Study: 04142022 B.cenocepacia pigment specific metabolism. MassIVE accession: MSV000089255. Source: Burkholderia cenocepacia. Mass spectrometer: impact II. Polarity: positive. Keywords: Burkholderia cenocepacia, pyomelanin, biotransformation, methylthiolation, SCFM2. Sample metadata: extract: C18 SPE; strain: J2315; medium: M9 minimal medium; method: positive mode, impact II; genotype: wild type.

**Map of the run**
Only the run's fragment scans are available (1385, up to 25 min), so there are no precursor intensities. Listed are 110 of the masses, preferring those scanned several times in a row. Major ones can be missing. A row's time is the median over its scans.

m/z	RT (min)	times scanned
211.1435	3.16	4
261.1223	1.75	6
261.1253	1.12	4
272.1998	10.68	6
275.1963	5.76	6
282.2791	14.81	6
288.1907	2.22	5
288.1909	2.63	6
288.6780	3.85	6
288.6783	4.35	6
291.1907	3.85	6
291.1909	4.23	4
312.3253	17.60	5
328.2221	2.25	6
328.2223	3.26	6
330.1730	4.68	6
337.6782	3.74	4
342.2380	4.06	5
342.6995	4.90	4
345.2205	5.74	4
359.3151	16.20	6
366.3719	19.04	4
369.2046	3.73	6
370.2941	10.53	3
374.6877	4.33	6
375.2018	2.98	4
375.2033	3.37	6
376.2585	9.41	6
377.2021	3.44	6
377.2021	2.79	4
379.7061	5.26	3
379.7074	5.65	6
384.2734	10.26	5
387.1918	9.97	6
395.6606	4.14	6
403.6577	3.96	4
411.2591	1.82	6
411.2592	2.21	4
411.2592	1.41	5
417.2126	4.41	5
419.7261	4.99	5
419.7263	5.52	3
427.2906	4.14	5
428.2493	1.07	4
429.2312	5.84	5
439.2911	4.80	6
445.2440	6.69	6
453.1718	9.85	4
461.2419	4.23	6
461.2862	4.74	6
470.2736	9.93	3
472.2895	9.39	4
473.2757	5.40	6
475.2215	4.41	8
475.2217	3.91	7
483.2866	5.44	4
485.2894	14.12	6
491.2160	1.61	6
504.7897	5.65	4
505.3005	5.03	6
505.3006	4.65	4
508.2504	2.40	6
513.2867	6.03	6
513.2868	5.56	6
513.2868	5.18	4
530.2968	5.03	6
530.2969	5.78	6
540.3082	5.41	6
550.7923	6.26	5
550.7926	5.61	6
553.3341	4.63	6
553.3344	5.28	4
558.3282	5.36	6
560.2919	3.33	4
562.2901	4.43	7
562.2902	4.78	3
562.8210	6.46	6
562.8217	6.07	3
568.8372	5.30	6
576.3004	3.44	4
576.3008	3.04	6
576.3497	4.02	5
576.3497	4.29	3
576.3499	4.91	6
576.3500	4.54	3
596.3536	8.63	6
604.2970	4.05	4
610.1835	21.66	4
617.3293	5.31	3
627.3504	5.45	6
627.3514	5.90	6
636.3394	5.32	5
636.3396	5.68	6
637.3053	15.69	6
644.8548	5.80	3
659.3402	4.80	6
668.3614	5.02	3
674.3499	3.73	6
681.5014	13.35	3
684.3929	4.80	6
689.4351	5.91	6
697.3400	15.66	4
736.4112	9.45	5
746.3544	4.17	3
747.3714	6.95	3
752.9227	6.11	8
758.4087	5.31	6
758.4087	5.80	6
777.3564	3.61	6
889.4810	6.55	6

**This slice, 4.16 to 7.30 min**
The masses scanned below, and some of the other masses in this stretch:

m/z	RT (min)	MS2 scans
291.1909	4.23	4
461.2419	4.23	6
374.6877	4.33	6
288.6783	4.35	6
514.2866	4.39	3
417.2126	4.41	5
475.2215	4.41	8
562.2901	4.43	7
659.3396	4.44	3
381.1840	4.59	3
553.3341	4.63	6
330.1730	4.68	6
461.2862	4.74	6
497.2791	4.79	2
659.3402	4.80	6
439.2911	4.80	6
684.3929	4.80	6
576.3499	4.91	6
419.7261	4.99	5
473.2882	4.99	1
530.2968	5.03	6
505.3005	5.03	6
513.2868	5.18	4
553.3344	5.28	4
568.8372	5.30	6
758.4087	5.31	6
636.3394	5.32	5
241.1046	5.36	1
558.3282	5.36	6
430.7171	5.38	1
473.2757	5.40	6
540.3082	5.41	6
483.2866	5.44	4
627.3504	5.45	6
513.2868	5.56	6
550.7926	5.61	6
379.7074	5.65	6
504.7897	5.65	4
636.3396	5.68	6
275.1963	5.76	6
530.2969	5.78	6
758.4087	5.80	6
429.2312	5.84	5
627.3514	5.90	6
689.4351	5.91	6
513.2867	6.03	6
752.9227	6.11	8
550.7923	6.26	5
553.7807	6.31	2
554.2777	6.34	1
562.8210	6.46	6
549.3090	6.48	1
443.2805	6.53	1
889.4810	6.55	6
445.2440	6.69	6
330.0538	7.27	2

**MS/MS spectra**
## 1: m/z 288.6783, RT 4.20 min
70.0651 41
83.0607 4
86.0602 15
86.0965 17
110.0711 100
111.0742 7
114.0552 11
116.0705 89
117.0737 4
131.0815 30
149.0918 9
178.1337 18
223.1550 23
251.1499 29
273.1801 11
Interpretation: Fragments with one fitting formula: 86.0965 C5H12N+, 86.0602 C4H8NO+, 70.0651 C4H8N+. Often a marker: 86.0965 (leucine or isoleucine immonium), 70.0651 (proline immonium); isomers are possible.

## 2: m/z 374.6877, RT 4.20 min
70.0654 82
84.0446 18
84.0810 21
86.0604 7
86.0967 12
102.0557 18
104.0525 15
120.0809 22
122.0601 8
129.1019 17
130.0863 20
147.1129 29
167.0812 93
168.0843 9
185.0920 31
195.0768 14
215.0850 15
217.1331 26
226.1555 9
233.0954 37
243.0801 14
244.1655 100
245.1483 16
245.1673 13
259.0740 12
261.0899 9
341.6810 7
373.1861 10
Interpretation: Fragments with one fitting formula: 147.1129 C6H15N2O2+, 130.0863 C6H12NO2+, 122.0601 C7H8NO+, 120.0809 C8H10N+, 102.0557 C4H8NO2+, 86.0967 C5H12N+, 86.0604 C4H8NO+, 84.0810 C5H10N+, 84.0446 C4H6NO+, 70.0654 C4H8N+. Often a marker: 120.0809 (phenylalanine immonium), 84.0810 (lysine or pipecolate immonium), 84.0446 (glutamate or glutamine fragment); isomers are possible.

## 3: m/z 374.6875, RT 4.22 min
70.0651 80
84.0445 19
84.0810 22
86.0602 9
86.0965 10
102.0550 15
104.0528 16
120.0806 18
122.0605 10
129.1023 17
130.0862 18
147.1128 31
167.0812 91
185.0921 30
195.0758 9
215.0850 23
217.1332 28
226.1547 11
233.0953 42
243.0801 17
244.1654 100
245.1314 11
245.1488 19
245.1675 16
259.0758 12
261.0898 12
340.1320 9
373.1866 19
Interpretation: Fragments with one fitting formula: 147.1128 C6H15N2O2+, 129.1023 C6H13N2O+, 122.0605 C7H8NO+, 120.0806 C8H10N+, 102.0550 C4H8NO2+, 86.0965 C5H12N+, 86.0602 C4H8NO+, 84.0810 C5H10N+, 84.0445 C4H6NO+, 70.0651 C4H8N+. Often a marker: 120.0806 (phenylalanine immonium), 84.0810 (lysine or pipecolate immonium), 84.0445 (glutamate or glutamine fragment); isomers are possible.

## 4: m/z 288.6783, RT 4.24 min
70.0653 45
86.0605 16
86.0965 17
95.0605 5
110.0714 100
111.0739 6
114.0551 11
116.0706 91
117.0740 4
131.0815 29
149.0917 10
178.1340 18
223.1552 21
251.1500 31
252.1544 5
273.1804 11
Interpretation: Fragments with one fitting formula: 86.0965 C5H12N+, 86.0605 C4H8NO+, 70.0653 C4H8N+. Often a marker: 86.0965 (leucine or isoleucine immonium), 70.0653 (proline immonium); isomers are possible.

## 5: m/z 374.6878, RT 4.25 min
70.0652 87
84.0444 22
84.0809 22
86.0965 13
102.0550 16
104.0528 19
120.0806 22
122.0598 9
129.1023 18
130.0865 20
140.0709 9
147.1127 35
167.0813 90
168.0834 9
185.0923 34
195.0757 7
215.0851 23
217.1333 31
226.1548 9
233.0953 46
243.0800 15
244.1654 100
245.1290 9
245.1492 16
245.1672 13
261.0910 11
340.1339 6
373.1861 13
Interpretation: Fragments with one fitting formula: 147.1127 C6H15N2O2+, 140.0709 C7H10NO2+, 130.0865 C6H12NO2+, 129.1023 C6H13N2O+, 120.0806 C8H10N+, 102.0550 C4H8NO2+, 86.0965 C5H12N+, 84.0809 C5H10N+, 84.0444 C4H6NO+, 70.0652 C4H8N+. Often a marker: 120.0806 (phenylalanine immonium), 84.0809 (lysine or pipecolate immonium), 84.0444 (glutamate or glutamine fragment); isomers are possible.

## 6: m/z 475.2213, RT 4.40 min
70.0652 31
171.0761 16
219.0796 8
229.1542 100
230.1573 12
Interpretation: The ion is C20H35N4O7S+.
Peaks:
70.0652 C4H8N+
171.0761 C7H11N2O3+
229.1542 C11H21N2O3+

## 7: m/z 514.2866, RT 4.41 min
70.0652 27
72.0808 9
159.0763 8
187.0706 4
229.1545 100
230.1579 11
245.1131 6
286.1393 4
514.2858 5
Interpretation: C23H40N5O8+; most likely C23H39N5O8 as [M+H]+. No structure assigned.
Peaks:
70.0652 C4H8N+
72.0808 C4H10N+
159.0763 C6H11N2O3+
187.0706 C7H11N2O4+
229.1545 C11H21N2O3+
245.1131 C10H17N2O5+
286.1393 C12H20N3O5+
514.2858 C23H40N5O8+ (precursor)

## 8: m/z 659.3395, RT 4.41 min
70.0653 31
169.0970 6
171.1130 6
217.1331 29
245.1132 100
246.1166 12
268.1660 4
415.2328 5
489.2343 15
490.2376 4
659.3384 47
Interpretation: [M+H]+ of C32H46N6O9; probably CC(NC(=O)C(N)C(C)C)C(=O)N1CCCC1C(=O)NC(Cc1ccccc1)C(=O)N1CCCC1C(=O)NC(CCC(=O)O)C(=O)O or a near isomer. Class: Carboxylic acids and derivatives.
Peaks:
70.0653 C4H8N+
169.0970 C8H13N2O2+
171.1130 C8H15N2O2+
217.1331 C13H17N2O+
245.1132 C10H17N2O5+
268.1660 C13H22N3O3+
489.2343 C24H33N4O7+
659.3384 C32H47N6O9+ (precursor)

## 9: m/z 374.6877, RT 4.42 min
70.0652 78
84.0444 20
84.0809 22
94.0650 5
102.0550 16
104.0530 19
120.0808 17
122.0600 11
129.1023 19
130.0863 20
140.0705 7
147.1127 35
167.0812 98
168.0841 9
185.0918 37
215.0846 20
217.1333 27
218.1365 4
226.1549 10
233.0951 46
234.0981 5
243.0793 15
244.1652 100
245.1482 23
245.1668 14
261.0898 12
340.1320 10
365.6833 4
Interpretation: Fragments with one fitting formula: 147.1127 C6H15N2O2+, 130.0863 C6H12NO2+, 129.1023 C6H13N2O+, 120.0808 C8H10N+, 102.0550 C4H8NO2+, 84.0809 C5H10N+, 84.0444 C4H6NO+, 70.0652 C4H8N+. Often a marker: 120.0808 (phenylalanine immonium), 84.0809 (lysine or pipecolate immonium), 84.0444 (glutamate or glutamine fragment); isomers are possible.

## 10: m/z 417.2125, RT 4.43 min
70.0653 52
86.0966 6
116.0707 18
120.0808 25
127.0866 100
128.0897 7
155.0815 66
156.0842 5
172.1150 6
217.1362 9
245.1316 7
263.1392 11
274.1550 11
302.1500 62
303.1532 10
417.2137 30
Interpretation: C21H29N4O5+; most likely C21H28N4O5 as [M+H]+. No structure assigned.
Structure candidates for C21H28N4O5 [M+H]+, most likely first:
NCC(=O)N1CCCC1C(=O)NC(Cc1ccccc1)C(=O)N1CCCC1C(=O)O (in silico), p=0.21
other, p=0.79
Peaks:
70.0653 C4H8N+
86.0966 C5H12N+
116.0707 C5H10NO2+
120.0808 C8H10N+
127.0866 C6H11N2O+
155.0815 C7H11N2O2+
245.1316 C19H17+
263.1392 C14H19N2O3+
274.1550 C15H20N3O2+
302.1500 C16H20N3O3+
417.2137 C21H29N4O5+ (precursor)

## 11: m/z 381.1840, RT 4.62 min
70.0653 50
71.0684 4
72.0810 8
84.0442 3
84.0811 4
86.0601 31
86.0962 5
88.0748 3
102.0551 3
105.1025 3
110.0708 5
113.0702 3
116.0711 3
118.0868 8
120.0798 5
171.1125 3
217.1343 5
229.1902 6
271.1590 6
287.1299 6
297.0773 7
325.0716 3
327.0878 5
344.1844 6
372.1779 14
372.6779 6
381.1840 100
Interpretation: Formula candidates: C19H29N2O4S+ 0.10. Fragments with one fitting formula: 118.0868 C5H12NO2+, 116.0711 C5H10NO2+, 113.0702 C5H9N2O+, 110.0708 C5H8N3+, 105.1025 C4H13N2O+, 102.0551 C4H8NO2+, 86.0962 C5H12N+, 86.0601 C4H8NO+, 84.0811 C5H10N+, 84.0442 C4H6NO+, 72.0810 C4H10N+, 70.0653 C4H8N+. Often a marker: 70.0653 (proline immonium); isomers are possible.

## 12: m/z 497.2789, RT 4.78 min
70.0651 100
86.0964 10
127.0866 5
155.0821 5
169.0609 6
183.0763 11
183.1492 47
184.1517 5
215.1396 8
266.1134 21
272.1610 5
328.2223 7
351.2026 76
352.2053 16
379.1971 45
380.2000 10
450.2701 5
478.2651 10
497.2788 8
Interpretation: C23H38N5O7+; most likely C23H37N5O7 as [M+H]+. No structure assigned. What was isolated is the M+1 isotope of that ion.

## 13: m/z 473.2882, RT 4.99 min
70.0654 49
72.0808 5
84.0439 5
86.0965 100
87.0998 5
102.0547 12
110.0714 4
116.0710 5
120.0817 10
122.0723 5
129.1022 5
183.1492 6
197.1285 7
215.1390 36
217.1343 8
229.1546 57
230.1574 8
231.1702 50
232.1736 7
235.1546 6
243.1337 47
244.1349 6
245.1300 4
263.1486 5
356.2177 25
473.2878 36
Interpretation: Fragments with one fitting formula: 102.0547 C4H8NO2+, 86.0965 C5H12N+, 84.0439 C4H6NO+, 72.0808 C4H10N+, 70.0654 C4H8N+. Often a marker: 86.0965 (leucine or isoleucine immonium), 70.0654 (proline immonium); isomers are possible.

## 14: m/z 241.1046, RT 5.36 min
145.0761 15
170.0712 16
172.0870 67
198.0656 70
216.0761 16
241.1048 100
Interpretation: Fragments with one fitting formula: 145.0761 C9H9N2+.

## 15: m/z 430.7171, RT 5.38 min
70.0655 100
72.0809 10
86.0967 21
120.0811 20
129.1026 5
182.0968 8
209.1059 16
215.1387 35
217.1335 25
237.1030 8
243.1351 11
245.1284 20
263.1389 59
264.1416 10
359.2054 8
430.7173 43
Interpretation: Fragments with one fitting formula: 129.1026 C6H13N2O+, 120.0811 C8H10N+, 86.0967 C5H12N+, 72.0809 C4H10N+, 70.0655 C4H8N+. Often a marker: 120.0811 (phenylalanine immonium), 86.0967 (leucine or isoleucine immonium), 70.0655 (proline immonium); isomers are possible.

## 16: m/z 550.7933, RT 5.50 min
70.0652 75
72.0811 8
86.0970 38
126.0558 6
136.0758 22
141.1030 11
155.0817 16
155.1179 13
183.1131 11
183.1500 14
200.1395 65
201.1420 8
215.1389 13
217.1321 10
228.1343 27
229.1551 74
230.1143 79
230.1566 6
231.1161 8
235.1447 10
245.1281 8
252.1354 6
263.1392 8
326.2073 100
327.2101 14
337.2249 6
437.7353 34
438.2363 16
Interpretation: Fragments with one fitting formula: 155.1179 C8H15N2O+, 155.0817 C7H11N2O2+, 141.1030 C7H13N2O+, 136.0758 C8H10NO+, 126.0558 C6H8NO2+, 86.0970 C5H12N+, 72.0811 C4H10N+, 70.0652 C4H8N+. Often a marker: 136.0758 (tyrosine immonium), 86.0970 (leucine or isoleucine immonium), 70.0652 (proline immonium); isomers are possible.

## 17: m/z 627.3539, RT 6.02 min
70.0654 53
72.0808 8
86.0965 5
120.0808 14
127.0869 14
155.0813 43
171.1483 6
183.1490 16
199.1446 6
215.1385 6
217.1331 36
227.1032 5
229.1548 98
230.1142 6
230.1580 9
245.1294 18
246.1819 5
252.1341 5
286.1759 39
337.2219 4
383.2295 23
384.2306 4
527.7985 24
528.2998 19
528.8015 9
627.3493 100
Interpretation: [M+H]+ of C32H46N6O7; probably Isoleucine, L-prolyl-phenylalanyl-prolylglycyl-prolyl-, CCC(C)C(NC(=O)C1CCCN1C(=O)CNC(=O)C1CCCN1C(=O)C(Cc1ccccc1)NC(=O)C1CCCN1)C(=O)O or a near isomer. Class: Polypeptides.
Peaks:
70.0654 C4H8N+
72.0808 C4H10N+
86.0965 C5H12N+
120.0808 C8H10N+
127.0869 C6H11N2O+
155.0813 C7H11N2O2+
183.1490 C10H19N2O+
199.1446 C10H19N2O2+
215.1385 C10H19N2O3+
217.1331 C13H17N2O+
229.1548 C11H21N2O3+
230.1142 C9H16N3O4+
245.1294 C14H17N2O2+
246.1819 C11H24N3O3+
252.1341 C12H18N3O3+
286.1759 C13H24N3O4+
383.2295 C18H31N4O5+
627.3493 C32H47N6O7+ (precursor)

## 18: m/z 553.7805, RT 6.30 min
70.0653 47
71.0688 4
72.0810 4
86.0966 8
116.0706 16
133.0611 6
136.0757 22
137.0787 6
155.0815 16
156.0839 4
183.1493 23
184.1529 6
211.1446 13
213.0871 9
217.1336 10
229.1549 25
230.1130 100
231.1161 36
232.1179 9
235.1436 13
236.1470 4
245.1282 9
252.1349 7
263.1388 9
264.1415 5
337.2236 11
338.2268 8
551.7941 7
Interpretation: Fragments with one fitting formula: 155.0815 C7H11N2O2+, 136.0757 C8H10NO+, 116.0706 C5H10NO2+, 86.0966 C5H12N+, 70.0653 C4H8N+. Often a marker: 136.0757 (tyrosine immonium), 70.0653 (proline immonium); isomers are possible.

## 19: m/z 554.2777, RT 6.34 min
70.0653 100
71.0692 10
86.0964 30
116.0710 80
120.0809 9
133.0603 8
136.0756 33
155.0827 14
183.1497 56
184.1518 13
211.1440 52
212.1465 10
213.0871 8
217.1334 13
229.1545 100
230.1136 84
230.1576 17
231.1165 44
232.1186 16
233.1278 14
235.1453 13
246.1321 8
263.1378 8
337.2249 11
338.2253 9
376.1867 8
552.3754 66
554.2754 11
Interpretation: Fragments with one fitting formula: 120.0809 C8H10N+, 116.0710 C5H10NO2+, 86.0964 C5H12N+, 70.0653 C4H8N+. Often a marker: 86.0964 (leucine or isoleucine immonium), 70.0653 (proline immonium); isomers are possible.

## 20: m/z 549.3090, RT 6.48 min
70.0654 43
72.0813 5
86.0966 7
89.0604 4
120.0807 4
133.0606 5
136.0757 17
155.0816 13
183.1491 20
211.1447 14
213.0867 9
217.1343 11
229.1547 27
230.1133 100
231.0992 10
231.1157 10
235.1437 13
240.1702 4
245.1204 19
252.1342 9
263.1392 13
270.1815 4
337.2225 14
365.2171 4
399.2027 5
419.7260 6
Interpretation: Fragments with one fitting formula: 155.0816 C7H11N2O2+, 136.0757 C8H10NO+, 86.0966 C5H12N+, 72.0813 C4H10N+, 70.0654 C4H8N+. Often a marker: 136.0757 (tyrosine immonium), 70.0654 (proline immonium); isomers are possible.

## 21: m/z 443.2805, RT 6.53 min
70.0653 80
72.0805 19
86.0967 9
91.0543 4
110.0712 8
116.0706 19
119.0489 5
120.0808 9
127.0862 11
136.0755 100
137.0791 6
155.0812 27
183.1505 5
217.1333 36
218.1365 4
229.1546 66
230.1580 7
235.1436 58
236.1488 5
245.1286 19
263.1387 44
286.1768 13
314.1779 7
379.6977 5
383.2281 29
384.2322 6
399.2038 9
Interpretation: Fragments with one fitting formula: 120.0808 C8H10N+, 116.0706 C5H10NO2+, 110.0712 C5H8N3+, 86.0967 C5H12N+, 72.0805 C4H10N+, 70.0653 C4H8N+. Often a marker: 70.0653 (proline immonium); isomers are possible.

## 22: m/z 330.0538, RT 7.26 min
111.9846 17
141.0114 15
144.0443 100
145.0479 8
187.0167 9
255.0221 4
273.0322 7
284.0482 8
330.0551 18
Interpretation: [M+H]+ of C15H11N3O4S, probably Indolokine A3, O=C(O)CNC(=O)c1csc(C(=O)c2c[nH]c3ccccc23)n1.
Structure candidates for C15H11N3O4S [M+H]+, most likely first:
Indolokine A3, O=C(O)CNC(=O)c1csc(C(=O)c2c[nH]c3ccccc23)n1, p=0.79
other, p=0.21
Peaks:
111.9846 C4H2NOS+
141.0114 C5H5N2OS+
144.0443 C9H6NO+ (*C(=O)c1c[nH]c2ccccc12)
187.0167 C6H7N2O3S+ (*c1nc(C(=O)NCC(=O)O)cs1)
255.0221 C13H7N2O2S+ (*C(=O)c1csc(C(=O)c2c[nH]c3ccccc23)n1)
273.0322 C13H9N2O3S+ (C2H3NO lost)
284.0482 C14H10N3O2S+ (CH2O2 lost)
330.0551 C15H12N3O4S+ (precursor)

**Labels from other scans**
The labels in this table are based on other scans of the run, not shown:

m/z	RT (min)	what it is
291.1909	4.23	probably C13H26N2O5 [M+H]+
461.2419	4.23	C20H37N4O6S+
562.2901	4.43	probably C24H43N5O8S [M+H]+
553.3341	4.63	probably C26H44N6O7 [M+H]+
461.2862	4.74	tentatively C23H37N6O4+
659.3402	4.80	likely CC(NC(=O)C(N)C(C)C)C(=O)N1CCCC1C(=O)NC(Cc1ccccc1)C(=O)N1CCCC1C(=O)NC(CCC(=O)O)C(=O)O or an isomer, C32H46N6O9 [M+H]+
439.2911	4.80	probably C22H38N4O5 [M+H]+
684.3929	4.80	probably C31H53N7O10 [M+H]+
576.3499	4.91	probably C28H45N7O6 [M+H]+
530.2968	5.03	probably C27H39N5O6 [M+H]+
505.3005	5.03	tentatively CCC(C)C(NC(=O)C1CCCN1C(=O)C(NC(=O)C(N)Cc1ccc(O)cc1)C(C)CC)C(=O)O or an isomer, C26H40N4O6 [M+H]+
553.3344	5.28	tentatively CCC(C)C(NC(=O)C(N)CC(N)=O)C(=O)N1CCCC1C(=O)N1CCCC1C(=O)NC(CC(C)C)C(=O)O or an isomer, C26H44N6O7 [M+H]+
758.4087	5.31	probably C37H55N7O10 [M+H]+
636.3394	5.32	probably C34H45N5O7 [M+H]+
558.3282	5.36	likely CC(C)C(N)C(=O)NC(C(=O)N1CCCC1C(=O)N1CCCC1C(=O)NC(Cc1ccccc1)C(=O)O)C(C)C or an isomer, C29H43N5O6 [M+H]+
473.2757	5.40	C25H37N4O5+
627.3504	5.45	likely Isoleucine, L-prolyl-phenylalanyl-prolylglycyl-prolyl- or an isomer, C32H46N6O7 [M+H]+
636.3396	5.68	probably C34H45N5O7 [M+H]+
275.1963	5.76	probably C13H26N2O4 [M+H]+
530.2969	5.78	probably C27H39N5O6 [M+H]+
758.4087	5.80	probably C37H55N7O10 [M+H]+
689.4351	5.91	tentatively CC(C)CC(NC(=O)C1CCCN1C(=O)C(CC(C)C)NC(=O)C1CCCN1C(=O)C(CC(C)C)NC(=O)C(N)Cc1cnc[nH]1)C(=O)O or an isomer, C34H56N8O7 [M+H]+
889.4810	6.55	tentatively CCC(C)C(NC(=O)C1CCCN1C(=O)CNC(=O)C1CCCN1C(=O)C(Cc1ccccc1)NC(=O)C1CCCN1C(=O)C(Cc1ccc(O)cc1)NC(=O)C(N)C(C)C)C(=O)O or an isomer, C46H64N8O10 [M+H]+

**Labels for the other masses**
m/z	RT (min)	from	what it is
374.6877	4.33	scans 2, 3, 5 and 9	not assigned
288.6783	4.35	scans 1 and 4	not assigned
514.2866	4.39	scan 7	probably C23H39N5O8 [M+H]+
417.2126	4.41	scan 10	probably C21H28N4O5 [M+H]+
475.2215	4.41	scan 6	C20H35N4O7S+
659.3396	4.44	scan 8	likely CC(NC(=O)C(N)C(C)C)C(=O)N1CCCC1C(=O)NC(Cc1ccccc1)C(=O)N1CCCC1C(=O)NC(CCC(=O)O)C(=O)O or an isomer, C32H46N6O9 [M+H]+
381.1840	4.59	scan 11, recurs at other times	not assigned (perhaps background, or a peak's tail)
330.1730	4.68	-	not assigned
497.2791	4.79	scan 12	perhaps an isotope peak of C23H38N5O7+
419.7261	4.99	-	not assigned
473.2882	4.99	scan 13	not assigned
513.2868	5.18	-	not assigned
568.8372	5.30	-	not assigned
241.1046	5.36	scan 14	not assigned
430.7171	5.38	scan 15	not assigned
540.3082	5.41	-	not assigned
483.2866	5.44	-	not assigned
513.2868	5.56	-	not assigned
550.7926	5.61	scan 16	not assigned
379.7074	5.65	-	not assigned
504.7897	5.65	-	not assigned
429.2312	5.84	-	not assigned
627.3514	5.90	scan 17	likely Isoleucine, L-prolyl-phenylalanyl-prolylglycyl-prolyl- or an isomer, C32H46N6O7 [M+H]+
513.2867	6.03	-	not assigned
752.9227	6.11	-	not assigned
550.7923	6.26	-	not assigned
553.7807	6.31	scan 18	not assigned
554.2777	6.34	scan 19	not assigned
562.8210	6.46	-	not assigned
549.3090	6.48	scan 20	not assigned
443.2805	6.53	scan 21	not assigned
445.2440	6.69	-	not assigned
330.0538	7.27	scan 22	likely Indolokine A3, C15H11N3O4S [M+H]+